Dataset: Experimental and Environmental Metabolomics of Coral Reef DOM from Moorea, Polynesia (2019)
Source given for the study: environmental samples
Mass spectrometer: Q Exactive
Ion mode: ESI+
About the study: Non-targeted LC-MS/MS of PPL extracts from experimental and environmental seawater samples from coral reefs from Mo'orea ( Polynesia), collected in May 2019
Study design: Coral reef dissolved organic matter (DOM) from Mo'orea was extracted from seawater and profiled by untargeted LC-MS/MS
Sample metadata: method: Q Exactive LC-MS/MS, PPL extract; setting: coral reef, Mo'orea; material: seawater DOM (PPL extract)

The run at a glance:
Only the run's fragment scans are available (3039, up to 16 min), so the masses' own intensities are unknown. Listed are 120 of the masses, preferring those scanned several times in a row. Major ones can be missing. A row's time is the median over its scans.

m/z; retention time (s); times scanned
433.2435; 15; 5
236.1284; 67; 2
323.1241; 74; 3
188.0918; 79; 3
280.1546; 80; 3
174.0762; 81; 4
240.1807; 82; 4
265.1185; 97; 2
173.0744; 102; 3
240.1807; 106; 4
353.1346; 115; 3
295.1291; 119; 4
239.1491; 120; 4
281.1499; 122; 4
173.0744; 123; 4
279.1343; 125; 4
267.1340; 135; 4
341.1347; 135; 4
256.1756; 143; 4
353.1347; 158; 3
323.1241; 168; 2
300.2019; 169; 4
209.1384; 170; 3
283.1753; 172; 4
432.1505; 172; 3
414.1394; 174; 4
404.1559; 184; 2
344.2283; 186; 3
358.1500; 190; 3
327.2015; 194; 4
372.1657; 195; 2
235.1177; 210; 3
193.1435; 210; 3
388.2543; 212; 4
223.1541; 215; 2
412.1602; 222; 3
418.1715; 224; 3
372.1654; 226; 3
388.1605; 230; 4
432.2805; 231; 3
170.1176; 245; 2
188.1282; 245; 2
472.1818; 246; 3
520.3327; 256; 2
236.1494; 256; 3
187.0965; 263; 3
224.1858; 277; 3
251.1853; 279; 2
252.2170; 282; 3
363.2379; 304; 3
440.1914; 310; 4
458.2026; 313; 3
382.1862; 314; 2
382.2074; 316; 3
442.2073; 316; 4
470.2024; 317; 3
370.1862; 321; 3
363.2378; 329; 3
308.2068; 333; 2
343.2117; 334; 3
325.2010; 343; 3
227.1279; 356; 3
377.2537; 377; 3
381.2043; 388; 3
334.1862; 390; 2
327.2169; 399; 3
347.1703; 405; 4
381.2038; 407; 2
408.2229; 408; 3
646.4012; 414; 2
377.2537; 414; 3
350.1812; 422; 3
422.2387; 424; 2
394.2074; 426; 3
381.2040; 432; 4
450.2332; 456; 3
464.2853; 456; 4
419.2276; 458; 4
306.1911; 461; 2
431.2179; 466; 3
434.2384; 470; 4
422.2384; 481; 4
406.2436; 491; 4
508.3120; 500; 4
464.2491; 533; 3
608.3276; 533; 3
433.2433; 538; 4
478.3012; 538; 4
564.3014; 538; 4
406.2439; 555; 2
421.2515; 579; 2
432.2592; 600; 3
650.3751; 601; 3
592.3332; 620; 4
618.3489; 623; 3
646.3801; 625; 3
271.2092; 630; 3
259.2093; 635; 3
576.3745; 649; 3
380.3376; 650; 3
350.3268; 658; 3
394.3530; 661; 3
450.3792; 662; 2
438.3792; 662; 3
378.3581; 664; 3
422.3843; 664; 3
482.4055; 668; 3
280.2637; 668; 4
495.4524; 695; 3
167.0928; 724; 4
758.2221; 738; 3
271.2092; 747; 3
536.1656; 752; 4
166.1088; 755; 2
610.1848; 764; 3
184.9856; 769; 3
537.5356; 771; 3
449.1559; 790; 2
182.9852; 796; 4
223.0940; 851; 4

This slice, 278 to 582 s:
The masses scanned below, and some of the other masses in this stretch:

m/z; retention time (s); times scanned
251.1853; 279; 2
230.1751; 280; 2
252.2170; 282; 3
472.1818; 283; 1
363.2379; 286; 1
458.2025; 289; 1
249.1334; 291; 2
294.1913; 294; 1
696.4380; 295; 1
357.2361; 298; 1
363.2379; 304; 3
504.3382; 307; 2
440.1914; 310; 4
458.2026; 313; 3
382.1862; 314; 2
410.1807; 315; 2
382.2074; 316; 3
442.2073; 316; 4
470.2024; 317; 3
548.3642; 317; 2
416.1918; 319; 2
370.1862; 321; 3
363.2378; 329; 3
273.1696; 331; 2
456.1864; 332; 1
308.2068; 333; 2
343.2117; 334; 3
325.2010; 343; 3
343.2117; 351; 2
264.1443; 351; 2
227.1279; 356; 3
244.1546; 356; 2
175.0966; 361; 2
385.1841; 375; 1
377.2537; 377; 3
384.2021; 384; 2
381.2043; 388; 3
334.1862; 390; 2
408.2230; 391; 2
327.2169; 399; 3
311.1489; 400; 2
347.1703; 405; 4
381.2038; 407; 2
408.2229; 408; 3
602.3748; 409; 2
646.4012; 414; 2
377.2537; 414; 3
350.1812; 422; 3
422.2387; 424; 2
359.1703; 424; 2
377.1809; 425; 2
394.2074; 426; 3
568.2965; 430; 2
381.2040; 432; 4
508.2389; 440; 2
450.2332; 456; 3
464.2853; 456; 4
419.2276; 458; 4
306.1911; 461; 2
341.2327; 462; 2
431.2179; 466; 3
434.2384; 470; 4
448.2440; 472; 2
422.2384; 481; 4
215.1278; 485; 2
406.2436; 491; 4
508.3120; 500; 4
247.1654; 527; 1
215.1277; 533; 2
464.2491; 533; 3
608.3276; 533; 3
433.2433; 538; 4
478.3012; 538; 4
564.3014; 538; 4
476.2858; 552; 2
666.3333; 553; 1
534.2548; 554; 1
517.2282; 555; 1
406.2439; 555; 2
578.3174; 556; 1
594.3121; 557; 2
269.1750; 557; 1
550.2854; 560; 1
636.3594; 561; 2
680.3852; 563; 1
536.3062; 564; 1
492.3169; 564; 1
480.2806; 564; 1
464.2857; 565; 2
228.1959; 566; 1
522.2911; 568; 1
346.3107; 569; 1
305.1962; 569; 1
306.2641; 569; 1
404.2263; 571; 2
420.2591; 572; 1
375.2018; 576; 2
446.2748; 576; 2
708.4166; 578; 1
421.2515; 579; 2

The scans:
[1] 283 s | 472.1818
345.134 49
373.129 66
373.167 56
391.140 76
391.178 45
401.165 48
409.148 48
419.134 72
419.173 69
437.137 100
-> Likely formula C21H26O11 ([M+NH4]+, ion C21H30NO11+).

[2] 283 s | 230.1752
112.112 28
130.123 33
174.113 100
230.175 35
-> Likely Icaridin, CCC(C)OC(=O)N1CCCCC1CCO (C12H23NO3, [M+H]+). Confidence 0.81.
Peak assignments: 112.112 C7H14N+; 130.123 C7H16NO+ (*N1CCCCC1CCO); 174.113 C8H16NO3+ (*OC(=O)N1CCCCC1CCO); 230.175 C12H24NO3+ precursor
Candidates for C12H23NO3 [M+H]+, with the chance of each: Icaridin, CCC(C)OC(=O)N1CCCCC1CCO: 0.81; other: 0.19

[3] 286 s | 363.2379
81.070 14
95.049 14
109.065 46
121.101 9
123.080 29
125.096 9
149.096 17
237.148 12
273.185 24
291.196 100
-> Likely formula C18H34O7 ([M+H]+, ion C18H35O7+). Confidence 0.83.
Peak assignments: 81.070 C6H9+; 95.049 C6H7O+; 109.065 C7H9O+; 121.101 C9H13+; 123.080 C8H11O+; 125.096 C8H13O+; 149.096 C10H13O+; 273.185 C18H25O2+; 291.196 C18H27O3+

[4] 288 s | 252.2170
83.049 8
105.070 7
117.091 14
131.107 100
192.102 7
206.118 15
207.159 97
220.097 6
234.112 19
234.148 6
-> Likely formula C12H26O4 ([M+NH4]+, ion C12H30NO4+). Confidence 0.88.
Peak assignments: 83.049 C5H7O+; 105.070 C8H9+; 117.091 C6H13O2+; 131.107 C7H15O2+; 207.159 C10H23O4+

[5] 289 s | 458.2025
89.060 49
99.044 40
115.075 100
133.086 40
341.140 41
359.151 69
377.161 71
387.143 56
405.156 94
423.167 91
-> Likely formula C21H28O10 ([M+NH4]+, ion C21H32NO10+).

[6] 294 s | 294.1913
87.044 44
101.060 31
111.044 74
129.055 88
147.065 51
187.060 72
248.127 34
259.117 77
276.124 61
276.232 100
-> Likely formula C13H24O6 ([M+NH4]+, ion C13H28NO6+). This scan alone may not settle the call. Confidence 0.76.
Peak assignments: 87.044 C4H7O2+; 101.060 C5H9O2+; 111.044 C6H7O2+

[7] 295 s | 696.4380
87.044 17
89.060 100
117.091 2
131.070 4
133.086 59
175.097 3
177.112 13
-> Likely HO-PEG15-OH, OCCOCCOCCOCCOCCOCCOCCOCCOCCOCCOCCOCCOCCOCCOCCO (C30H62O16, [M+NH4]+). Confidence 0.89. Class: Organooxygen compounds.
Peak assignments: 87.044 C4H7O2+; 89.060 C4H9O2+ (*CCOCCO); 131.070 C6H11O3+; 133.086 C6H13O3+ (*CCOCCOCCO); 177.112 C8H17O4+ (*CCOCCOCCOCCO)
Candidates for C30H62O16 [M+NH4]+, with the chance of each: HO-PEG15-OH, OCCOCCOCCOCCOCCOCCOCCOCCOCCOCCOCCOCCOCCOCCOCCO: 0.89; other: 0.11

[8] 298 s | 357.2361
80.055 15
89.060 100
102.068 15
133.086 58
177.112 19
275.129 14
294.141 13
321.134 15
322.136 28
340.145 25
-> Fragments with one fitting formula: 133.086 C6H13O3+, 89.060 C4H9O2+. Commonly read as 133.086 (polyethylene glycol unit), 89.060 (polyethylene glycol unit), though other structures fit.

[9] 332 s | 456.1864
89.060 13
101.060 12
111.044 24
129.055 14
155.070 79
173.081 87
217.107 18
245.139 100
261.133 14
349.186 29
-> Ion formula probably C21H30NO10+. Confidence 0.76.
Peak assignments: 89.060 C4H9O2+; 101.060 C5H9O2+; 111.044 C6H7O2+; 155.070 C8H11O3+; 173.081 C8H13O4+; 217.107 C10H17O5+; 245.139 C12H21O5+; 261.133 C12H21O6+

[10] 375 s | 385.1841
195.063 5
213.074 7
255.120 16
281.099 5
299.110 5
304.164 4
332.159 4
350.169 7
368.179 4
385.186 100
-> Likely formula C17H30O8 ([M+Na]+, ion C17H30NaO8+). This ion alone may not settle the call. Confidence 0.81.
Peak assignments: 195.063 C8H12NaO4+; 213.074 C8H14NaO5+; 255.120 C11H20NaO5+; 281.099 C12H18NaO6+; 299.110 C12H20NaO7+; 385.186 C17H30NaO8+ precursor

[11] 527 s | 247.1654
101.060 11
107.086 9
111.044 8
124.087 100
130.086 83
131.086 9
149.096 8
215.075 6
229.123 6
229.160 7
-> Composition C11H23N2O4+; not identified further.

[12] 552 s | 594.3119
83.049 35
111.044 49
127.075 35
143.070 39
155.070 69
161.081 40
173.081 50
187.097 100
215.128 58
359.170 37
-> Likely formula C27H44O13 ([M+NH4]+, ion C27H48NO13+). Confidence 0.91.
Peak assignments: 83.049 C5H7O+; 111.044 C6H7O2+; 127.075 C7H11O2+; 143.070 C7H11O3+; 155.070 C8H11O3+; 161.081 C7H13O4+; 173.081 C8H13O4+; 187.097 C9H15O4+; 215.128 C11H19O4+; 359.170 C17H27O8+

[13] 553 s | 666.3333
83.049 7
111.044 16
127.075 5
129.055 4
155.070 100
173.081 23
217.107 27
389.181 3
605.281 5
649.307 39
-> Likely formula C30H48O15 ([M+NH4]+, ion C30H52NO15+). Confidence 0.95.
Peak assignments: 83.049 C5H7O+; 111.044 C6H7O2+; 127.075 C7H11O2+; 155.070 C8H11O3+; 173.081 C8H13O4+; 217.107 C10H17O5+; 605.281 C28H45O14+; 649.307 C30H49O15+
Candidates for C30H48O15 [M+NH4]+, with the chance of each: O=C1CCCCC(=O)OCCOCCOC(=O)CCCCC(=O)OCCOCCOC(=O)CCCCC(=O)OCCOCCO1 (in silico): 0.21; other: 0.79

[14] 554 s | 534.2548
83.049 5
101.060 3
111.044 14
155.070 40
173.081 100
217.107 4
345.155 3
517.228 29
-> Likely formula C24H36O12 ([M+NH4]+, ion C24H40NO12+). Confidence 0.93.
Peak assignments: 83.049 C5H7O+; 111.044 C6H7O2+; 155.070 C8H11O3+; 173.081 C8H13O4+; 217.107 C10H17O5+; 517.228 C24H37O12+
Candidates for C24H36O12 [M+NH4]+, with the chance of each: O=C1CCCCC(=O)OCCOC(=O)CCCCC(=O)OCCOC(=O)CCCCC(=O)OCCO1 (in silico): 0.22; other: 0.78

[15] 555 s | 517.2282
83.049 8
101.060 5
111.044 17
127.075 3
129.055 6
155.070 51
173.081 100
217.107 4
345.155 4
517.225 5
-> Appears at about the same time as scan 14, and the two masses fit one molecule, C24H36O12, as [M+NH4]+ there and [M+H]+ here. So this ion is probably C24H37O12+.
Peak assignments: 83.049 C5H7O+; 101.060 C5H9O2+; 111.044 C6H7O2+; 155.070 C8H11O3+; 173.081 C8H13O4+; 517.225 C24H37O12+ precursor

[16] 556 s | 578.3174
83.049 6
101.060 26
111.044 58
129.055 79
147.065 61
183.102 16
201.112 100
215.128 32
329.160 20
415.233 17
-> Likely formula C27H44O12 ([M+NH4]+, ion C27H48NO12+). Confidence 0.98.
Peak assignments: 83.049 C5H7O+; 101.060 C5H9O2+; 111.044 C6H7O2+; 183.102 C10H15O3+; 201.112 C10H17O4+; 215.128 C11H19O4+; 329.160 C16H25O7+; 415.233 C21H35O8+

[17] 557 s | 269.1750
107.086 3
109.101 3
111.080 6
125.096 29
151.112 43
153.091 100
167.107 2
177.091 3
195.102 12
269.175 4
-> Composition C15H25O4+; not identified further. Confidence 1.00.
Peak assignments: 111.080 C7H11O+; 125.096 C8H13O+; 151.112 C10H15O+; 153.091 C9H13O2+; 195.102 C11H15O3+; 269.175 C15H25O4+ precursor

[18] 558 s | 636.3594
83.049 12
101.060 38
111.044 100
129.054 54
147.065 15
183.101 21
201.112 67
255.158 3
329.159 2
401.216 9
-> Likely formula C30H50O13 ([M+NH4]+, ion C30H54NO13+). Confidence 0.95.
Peak assignments: 83.049 C5H7O+; 101.060 C5H9O2+; 111.044 C6H7O2+; 183.101 C10H15O3+; 201.112 C10H17O4+; 401.216 C20H33O8+
Candidates for C30H50O13 [M+NH4]+, with the chance of each: O=C(O)CCCCC(=O)OCCCCOC(=O)CCCCC(=O)OCCCCOC(=O)CCCCC(=O)OCCCCO (in silico): 0.19; other: 0.81

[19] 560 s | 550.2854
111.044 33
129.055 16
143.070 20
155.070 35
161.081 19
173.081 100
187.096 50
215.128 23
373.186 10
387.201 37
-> Likely formula C25H40O12 ([M+NH4]+, ion C25H44NO12+). Confidence 0.95. Class: Carboxylic acids and derivatives.
Peak assignments: 111.044 C6H7O2+; 143.070 C7H11O3+; 155.070 C8H11O3+; 161.081 C7H13O4+; 173.081 C8H13O4+; 187.096 C9H15O4+; 215.128 C11H19O4+; 373.186 C18H29O8+; 387.201 C19H31O8+

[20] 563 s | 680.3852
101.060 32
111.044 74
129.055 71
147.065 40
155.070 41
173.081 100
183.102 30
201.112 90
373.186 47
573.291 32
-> Likely formula C32H54O14 ([M+NH4]+, ion C32H58NO14+). Confidence 0.96.
Peak assignments: 101.060 C5H9O2+; 111.044 C6H7O2+; 155.070 C8H11O3+; 173.081 C8H13O4+; 183.102 C10H15O3+; 201.112 C10H17O4+; 373.186 C18H29O8+

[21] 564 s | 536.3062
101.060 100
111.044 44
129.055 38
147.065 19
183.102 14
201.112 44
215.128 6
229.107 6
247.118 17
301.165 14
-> Likely formula C25H42O11 ([M+NH4]+, ion C25H46NO11+). Confidence 0.91.
Peak assignments: 101.060 C5H9O2+; 111.044 C6H7O2+; 183.102 C10H15O3+; 201.112 C10H17O4+; 215.128 C11H19O4+; 229.107 C11H17O5+; 247.118 C11H19O6+; 301.165 C15H25O6+

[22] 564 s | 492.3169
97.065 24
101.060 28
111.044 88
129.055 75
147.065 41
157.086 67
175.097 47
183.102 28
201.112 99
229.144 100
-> Likely formula C24H42O9 ([M+NH4]+, ion C24H46NO9+). Confidence 0.96.
Peak assignments: 97.065 C6H9O+; 101.060 C5H9O2+; 111.044 C6H7O2+; 157.086 C8H13O3+; 175.097 C8H15O4+; 183.102 C10H15O3+; 201.112 C10H17O4+; 229.144 C12H21O4+

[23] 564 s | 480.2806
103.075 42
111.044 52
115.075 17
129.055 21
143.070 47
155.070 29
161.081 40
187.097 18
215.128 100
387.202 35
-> Likely formula C22H38O10 ([M+NH4]+, ion C22H42NO10+). Confidence 0.99.
Peak assignments: 103.075 C5H11O2+; 111.044 C6H7O2+; 115.075 C6H11O2+; 143.070 C7H11O3+; 155.070 C8H11O3+; 161.081 C7H13O4+; 187.097 C9H15O4+; 215.128 C11H19O4+; 387.202 C19H31O8+

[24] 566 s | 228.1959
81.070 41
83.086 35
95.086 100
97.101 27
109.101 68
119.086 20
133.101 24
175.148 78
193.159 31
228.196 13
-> Composition C13H26NO2+; not identified further. Confidence 1.00.
Peak assignments: 81.070 C6H9+; 83.086 C6H11+; 95.086 C7H11+; 97.101 C7H13+; 109.101 C8H13+; 119.086 C9H11+; 133.101 C10H13+; 175.148 C13H19+; 193.159 C13H21O+; 228.196 C13H26NO2+ precursor

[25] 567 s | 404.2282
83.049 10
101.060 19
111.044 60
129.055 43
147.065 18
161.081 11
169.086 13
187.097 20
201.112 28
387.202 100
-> Likely formula C19H30O8 ([M+NH4]+, ion C19H34NO8+). Confidence 0.95.
Peak assignments: 83.049 C5H7O+; 101.060 C5H9O2+; 111.044 C6H7O2+; 161.081 C7H13O4+; 169.086 C9H13O3+; 187.097 C9H15O4+; 201.112 C10H17O4+; 387.202 C19H31O8+

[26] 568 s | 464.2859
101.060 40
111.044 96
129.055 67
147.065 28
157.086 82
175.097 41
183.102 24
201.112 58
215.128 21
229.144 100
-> Likely formula C22H38O9 ([M+NH4]+, ion C22H42NO9+). Confidence 0.93.
Peak assignments: 101.060 C5H9O2+; 111.044 C6H7O2+; 157.086 C8H13O3+; 175.097 C8H15O4+; 183.102 C10H15O3+; 201.112 C10H17O4+; 215.128 C11H19O4+; 229.144 C12H21O4+

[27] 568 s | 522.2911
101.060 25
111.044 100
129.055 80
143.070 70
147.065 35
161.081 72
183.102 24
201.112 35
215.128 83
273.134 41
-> Likely formula C24H40O11 ([M+NH4]+, ion C24H44NO11+). Confidence 0.99.
Peak assignments: 101.060 C5H9O2+; 111.044 C6H7O2+; 143.070 C7H11O3+; 161.081 C7H13O4+; 183.102 C10H15O3+; 201.112 C10H17O4+; 215.128 C11H19O4+; 273.134 C13H21O6+

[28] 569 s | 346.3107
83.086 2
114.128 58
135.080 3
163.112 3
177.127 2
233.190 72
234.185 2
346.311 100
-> Likely formula C23H39NO ([M+H]+, ion C23H40NO+). Confidence 0.74.
Peak assignments: 114.128 C7H16N+; 135.080 C9H11O+; 163.112 C11H15O+; 233.190 C16H25O+; 346.311 C23H40NO+ precursor

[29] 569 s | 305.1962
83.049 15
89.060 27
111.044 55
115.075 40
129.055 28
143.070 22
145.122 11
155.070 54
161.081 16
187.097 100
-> Likely formula C15H28O6 ([M+H]+, ion C15H29O6+). Confidence 0.97. Class: Fatty Acyls.
Peak assignments: 83.049 C5H7O+; 89.060 C4H9O2+; 111.044 C6H7O2+; 115.075 C6H11O2+; 143.070 C7H11O3+; 145.122 C8H17O2+; 155.070 C8H11O3+; 161.081 C7H13O4+; 187.097 C9H15O4+

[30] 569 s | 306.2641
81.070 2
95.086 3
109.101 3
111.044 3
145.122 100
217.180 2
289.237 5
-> Ion formula probably C16H36NO4+. Confidence 0.78.
Peak assignments: 145.122 C8H17O2+; 289.237 C16H33O4+

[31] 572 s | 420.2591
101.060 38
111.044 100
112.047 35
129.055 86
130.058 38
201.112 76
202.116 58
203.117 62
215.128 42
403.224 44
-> Likely formula C20H34O8 ([M+NH4]+, ion C20H38NO8+). Confidence 0.97.
Peak assignments: 101.060 C5H9O2+; 111.044 C6H7O2+; 201.112 C10H17O4+; 215.128 C11H19O4+

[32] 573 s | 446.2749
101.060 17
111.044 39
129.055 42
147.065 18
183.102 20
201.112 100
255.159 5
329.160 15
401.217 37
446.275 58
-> Ion formula probably C22H40NO8+. Confidence 0.72.
Peak assignments: 101.060 C5H9O2+; 111.044 C6H7O2+; 183.102 C10H15O3+; 201.112 C10H17O4+; 255.159 C14H23O4+; 329.160 C16H25O7+; 401.217 C20H33O8+; 446.275 C22H40NO8+ precursor

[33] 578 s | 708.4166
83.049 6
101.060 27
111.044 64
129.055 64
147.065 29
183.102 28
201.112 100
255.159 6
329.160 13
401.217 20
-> Likely formula C34H58O14 ([M+NH4]+, ion C34H62NO14+). Confidence 0.91.
Peak assignments: 83.049 C5H7O+; 101.060 C5H9O2+; 111.044 C6H7O2+; 183.102 C10H15O3+; 201.112 C10H17O4+; 255.159 C14H23O4+; 329.160 C16H25O7+; 401.217 C20H33O8+
Candidates for C34H58O14 [M+NH4]+, with the chance of each: O=C(CCCCC(=O)OCCCCOC(=O)CCCCC(=O)OCCCCOC(=O)CCCCC(=O)OCCCCO)OCCCCO (in silico): 0.14; other: 0.86

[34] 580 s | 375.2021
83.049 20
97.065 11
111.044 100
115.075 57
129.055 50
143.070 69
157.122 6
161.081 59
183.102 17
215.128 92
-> Likely formula C18H30O8 ([M+H]+, ion C18H31O8+). Confidence 0.98.
Peak assignments: 83.049 C5H7O+; 97.065 C6H9O+; 111.044 C6H7O2+; 115.075 C6H11O2+; 143.070 C7H11O3+; 157.122 C9H17O2+; 161.081 C7H13O4+; 183.102 C10H15O3+; 215.128 C11H19O4+
Candidates for C18H30O8 [M+H]+, with the chance of each: COC(=O)CCCCC(=O)OCCCCOC(=O)CCCCC(=O)OC: 0.16; other: 0.84

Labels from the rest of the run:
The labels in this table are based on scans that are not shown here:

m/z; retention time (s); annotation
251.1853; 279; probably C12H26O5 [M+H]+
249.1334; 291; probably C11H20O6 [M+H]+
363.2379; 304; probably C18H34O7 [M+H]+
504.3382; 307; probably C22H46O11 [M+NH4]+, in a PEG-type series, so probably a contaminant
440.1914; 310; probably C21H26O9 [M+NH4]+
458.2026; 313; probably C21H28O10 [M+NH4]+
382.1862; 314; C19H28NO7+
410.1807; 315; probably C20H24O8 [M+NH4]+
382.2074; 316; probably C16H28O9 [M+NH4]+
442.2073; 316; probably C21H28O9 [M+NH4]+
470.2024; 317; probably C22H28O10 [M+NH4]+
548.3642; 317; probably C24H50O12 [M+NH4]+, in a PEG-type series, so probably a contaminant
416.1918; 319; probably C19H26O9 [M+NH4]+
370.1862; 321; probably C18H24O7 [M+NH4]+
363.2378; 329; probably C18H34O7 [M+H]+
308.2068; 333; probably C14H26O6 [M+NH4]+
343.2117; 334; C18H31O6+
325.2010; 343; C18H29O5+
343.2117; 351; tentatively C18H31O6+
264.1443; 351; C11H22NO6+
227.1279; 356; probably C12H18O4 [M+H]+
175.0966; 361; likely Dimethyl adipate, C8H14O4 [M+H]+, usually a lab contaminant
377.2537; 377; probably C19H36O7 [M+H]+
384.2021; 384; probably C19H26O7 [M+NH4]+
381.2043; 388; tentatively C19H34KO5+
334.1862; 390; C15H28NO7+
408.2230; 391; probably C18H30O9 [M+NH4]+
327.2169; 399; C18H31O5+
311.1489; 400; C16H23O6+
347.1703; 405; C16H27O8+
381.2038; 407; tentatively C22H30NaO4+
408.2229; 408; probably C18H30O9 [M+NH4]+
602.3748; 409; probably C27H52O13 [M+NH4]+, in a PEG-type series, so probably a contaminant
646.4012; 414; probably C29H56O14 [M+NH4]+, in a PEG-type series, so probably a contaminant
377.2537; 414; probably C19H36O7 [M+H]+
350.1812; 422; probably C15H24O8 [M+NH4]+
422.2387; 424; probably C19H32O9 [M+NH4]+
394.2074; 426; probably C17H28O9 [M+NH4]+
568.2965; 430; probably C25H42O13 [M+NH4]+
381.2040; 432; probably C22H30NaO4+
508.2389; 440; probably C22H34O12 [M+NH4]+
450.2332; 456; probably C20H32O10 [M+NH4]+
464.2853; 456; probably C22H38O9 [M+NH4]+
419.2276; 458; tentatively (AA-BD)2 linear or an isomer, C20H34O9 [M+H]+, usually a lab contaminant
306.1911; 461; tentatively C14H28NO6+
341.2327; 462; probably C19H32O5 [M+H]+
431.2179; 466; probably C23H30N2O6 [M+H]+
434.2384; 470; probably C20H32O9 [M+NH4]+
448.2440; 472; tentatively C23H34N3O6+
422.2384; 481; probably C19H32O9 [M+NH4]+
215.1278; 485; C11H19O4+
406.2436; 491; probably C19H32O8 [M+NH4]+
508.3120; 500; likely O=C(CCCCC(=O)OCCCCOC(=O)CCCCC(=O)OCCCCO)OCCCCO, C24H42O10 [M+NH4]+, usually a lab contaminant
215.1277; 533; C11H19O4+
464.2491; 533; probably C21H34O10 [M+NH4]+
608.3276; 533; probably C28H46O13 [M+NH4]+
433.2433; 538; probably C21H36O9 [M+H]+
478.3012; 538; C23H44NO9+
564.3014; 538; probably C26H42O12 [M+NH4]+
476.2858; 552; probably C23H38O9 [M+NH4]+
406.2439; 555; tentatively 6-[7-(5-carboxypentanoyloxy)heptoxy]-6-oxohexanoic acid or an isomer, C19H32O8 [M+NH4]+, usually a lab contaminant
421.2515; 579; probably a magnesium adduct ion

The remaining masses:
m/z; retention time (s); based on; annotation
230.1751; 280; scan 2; likely Icaridin, C12H23NO3 [M+H]+
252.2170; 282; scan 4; probably C12H26O4 [M+NH4]+
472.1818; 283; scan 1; probably C21H26O11 [M+NH4]+
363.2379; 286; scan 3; probably C18H34O7 [M+H]+
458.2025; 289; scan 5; probably C21H28O10 [M+NH4]+
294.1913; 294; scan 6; probably C13H24O6 [M+NH4]+
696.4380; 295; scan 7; likely HO-PEG15-OH, C30H62O16 [M+NH4]+, usually a lab contaminant
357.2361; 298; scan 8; unknown
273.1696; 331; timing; probably [M+H-H2O]+ of the molecule that gives 308.2068 (C14H26O6)
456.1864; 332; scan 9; tentatively C21H30NO10+
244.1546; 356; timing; probably [M+NH4]+ of the molecule that gives 227.1279 (C12H18O4)
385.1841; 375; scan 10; probably C17H30O8 [M+Na]+
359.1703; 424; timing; probably [M+H-H2O]+ of the molecule that gives 394.2074 (C17H28O9)
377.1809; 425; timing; probably [M+H]+ of the molecule that gives 394.2074 (C17H28O9)
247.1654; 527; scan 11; probably C11H23N2O4+
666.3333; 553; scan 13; probably C30H48O15 [M+NH4]+
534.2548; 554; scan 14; probably C24H36O12 [M+NH4]+
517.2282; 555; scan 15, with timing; probably [M+H]+ of the molecule that gives 534.2548 (C24H36O12)
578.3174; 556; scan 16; probably C27H44O12 [M+NH4]+
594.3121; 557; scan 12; probably C27H44O13 [M+NH4]+
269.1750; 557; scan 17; C15H25O4+
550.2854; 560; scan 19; probably C25H40O12 [M+NH4]+
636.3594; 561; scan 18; probably C30H50O13 [M+NH4]+
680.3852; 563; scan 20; probably C32H54O14 [M+NH4]+
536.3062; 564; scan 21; probably C25H42O11 [M+NH4]+
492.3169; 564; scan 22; probably C24H42O9 [M+NH4]+
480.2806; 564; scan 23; probably C22H38O10 [M+NH4]+
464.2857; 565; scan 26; probably C22H38O9 [M+NH4]+
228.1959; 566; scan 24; C13H26NO2+
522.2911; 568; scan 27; probably C24H40O11 [M+NH4]+
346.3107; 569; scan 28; probably C23H39NO [M+H]+
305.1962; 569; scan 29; probably C15H28O6 [M+H]+
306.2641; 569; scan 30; tentatively C16H36NO4+
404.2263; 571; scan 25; probably C19H30O8 [M+NH4]+
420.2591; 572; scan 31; probably C20H34O8 [M+NH4]+
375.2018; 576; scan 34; probably C18H30O8 [M+H]+
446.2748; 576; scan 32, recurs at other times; tentatively C22H40NO8+ (perhaps background, or a peak's tail)
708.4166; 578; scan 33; probably C34H58O14 [M+NH4]+

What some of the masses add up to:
- At 333 s, 2 masses probably come from one molecule, C14H26O6: 308.2068 [M+NH4]+ and 273.1696 [M+H-H2O]+.
- At 356 s, 2 masses probably come from one molecule, C12H18O4: 227.1279 [M+H]+ and 244.1546 [M+NH4]+.
- At 426 s, 3 masses probably come from one molecule, C17H28O9: 394.2074 [M+NH4]+, 377.1809 [M+H]+ and 359.1703 [M+H-H2O]+.
- At 554 s, 2 masses probably come from one molecule, C24H36O12: 534.2548 [M+NH4]+ and 517.2282 [M+H]+.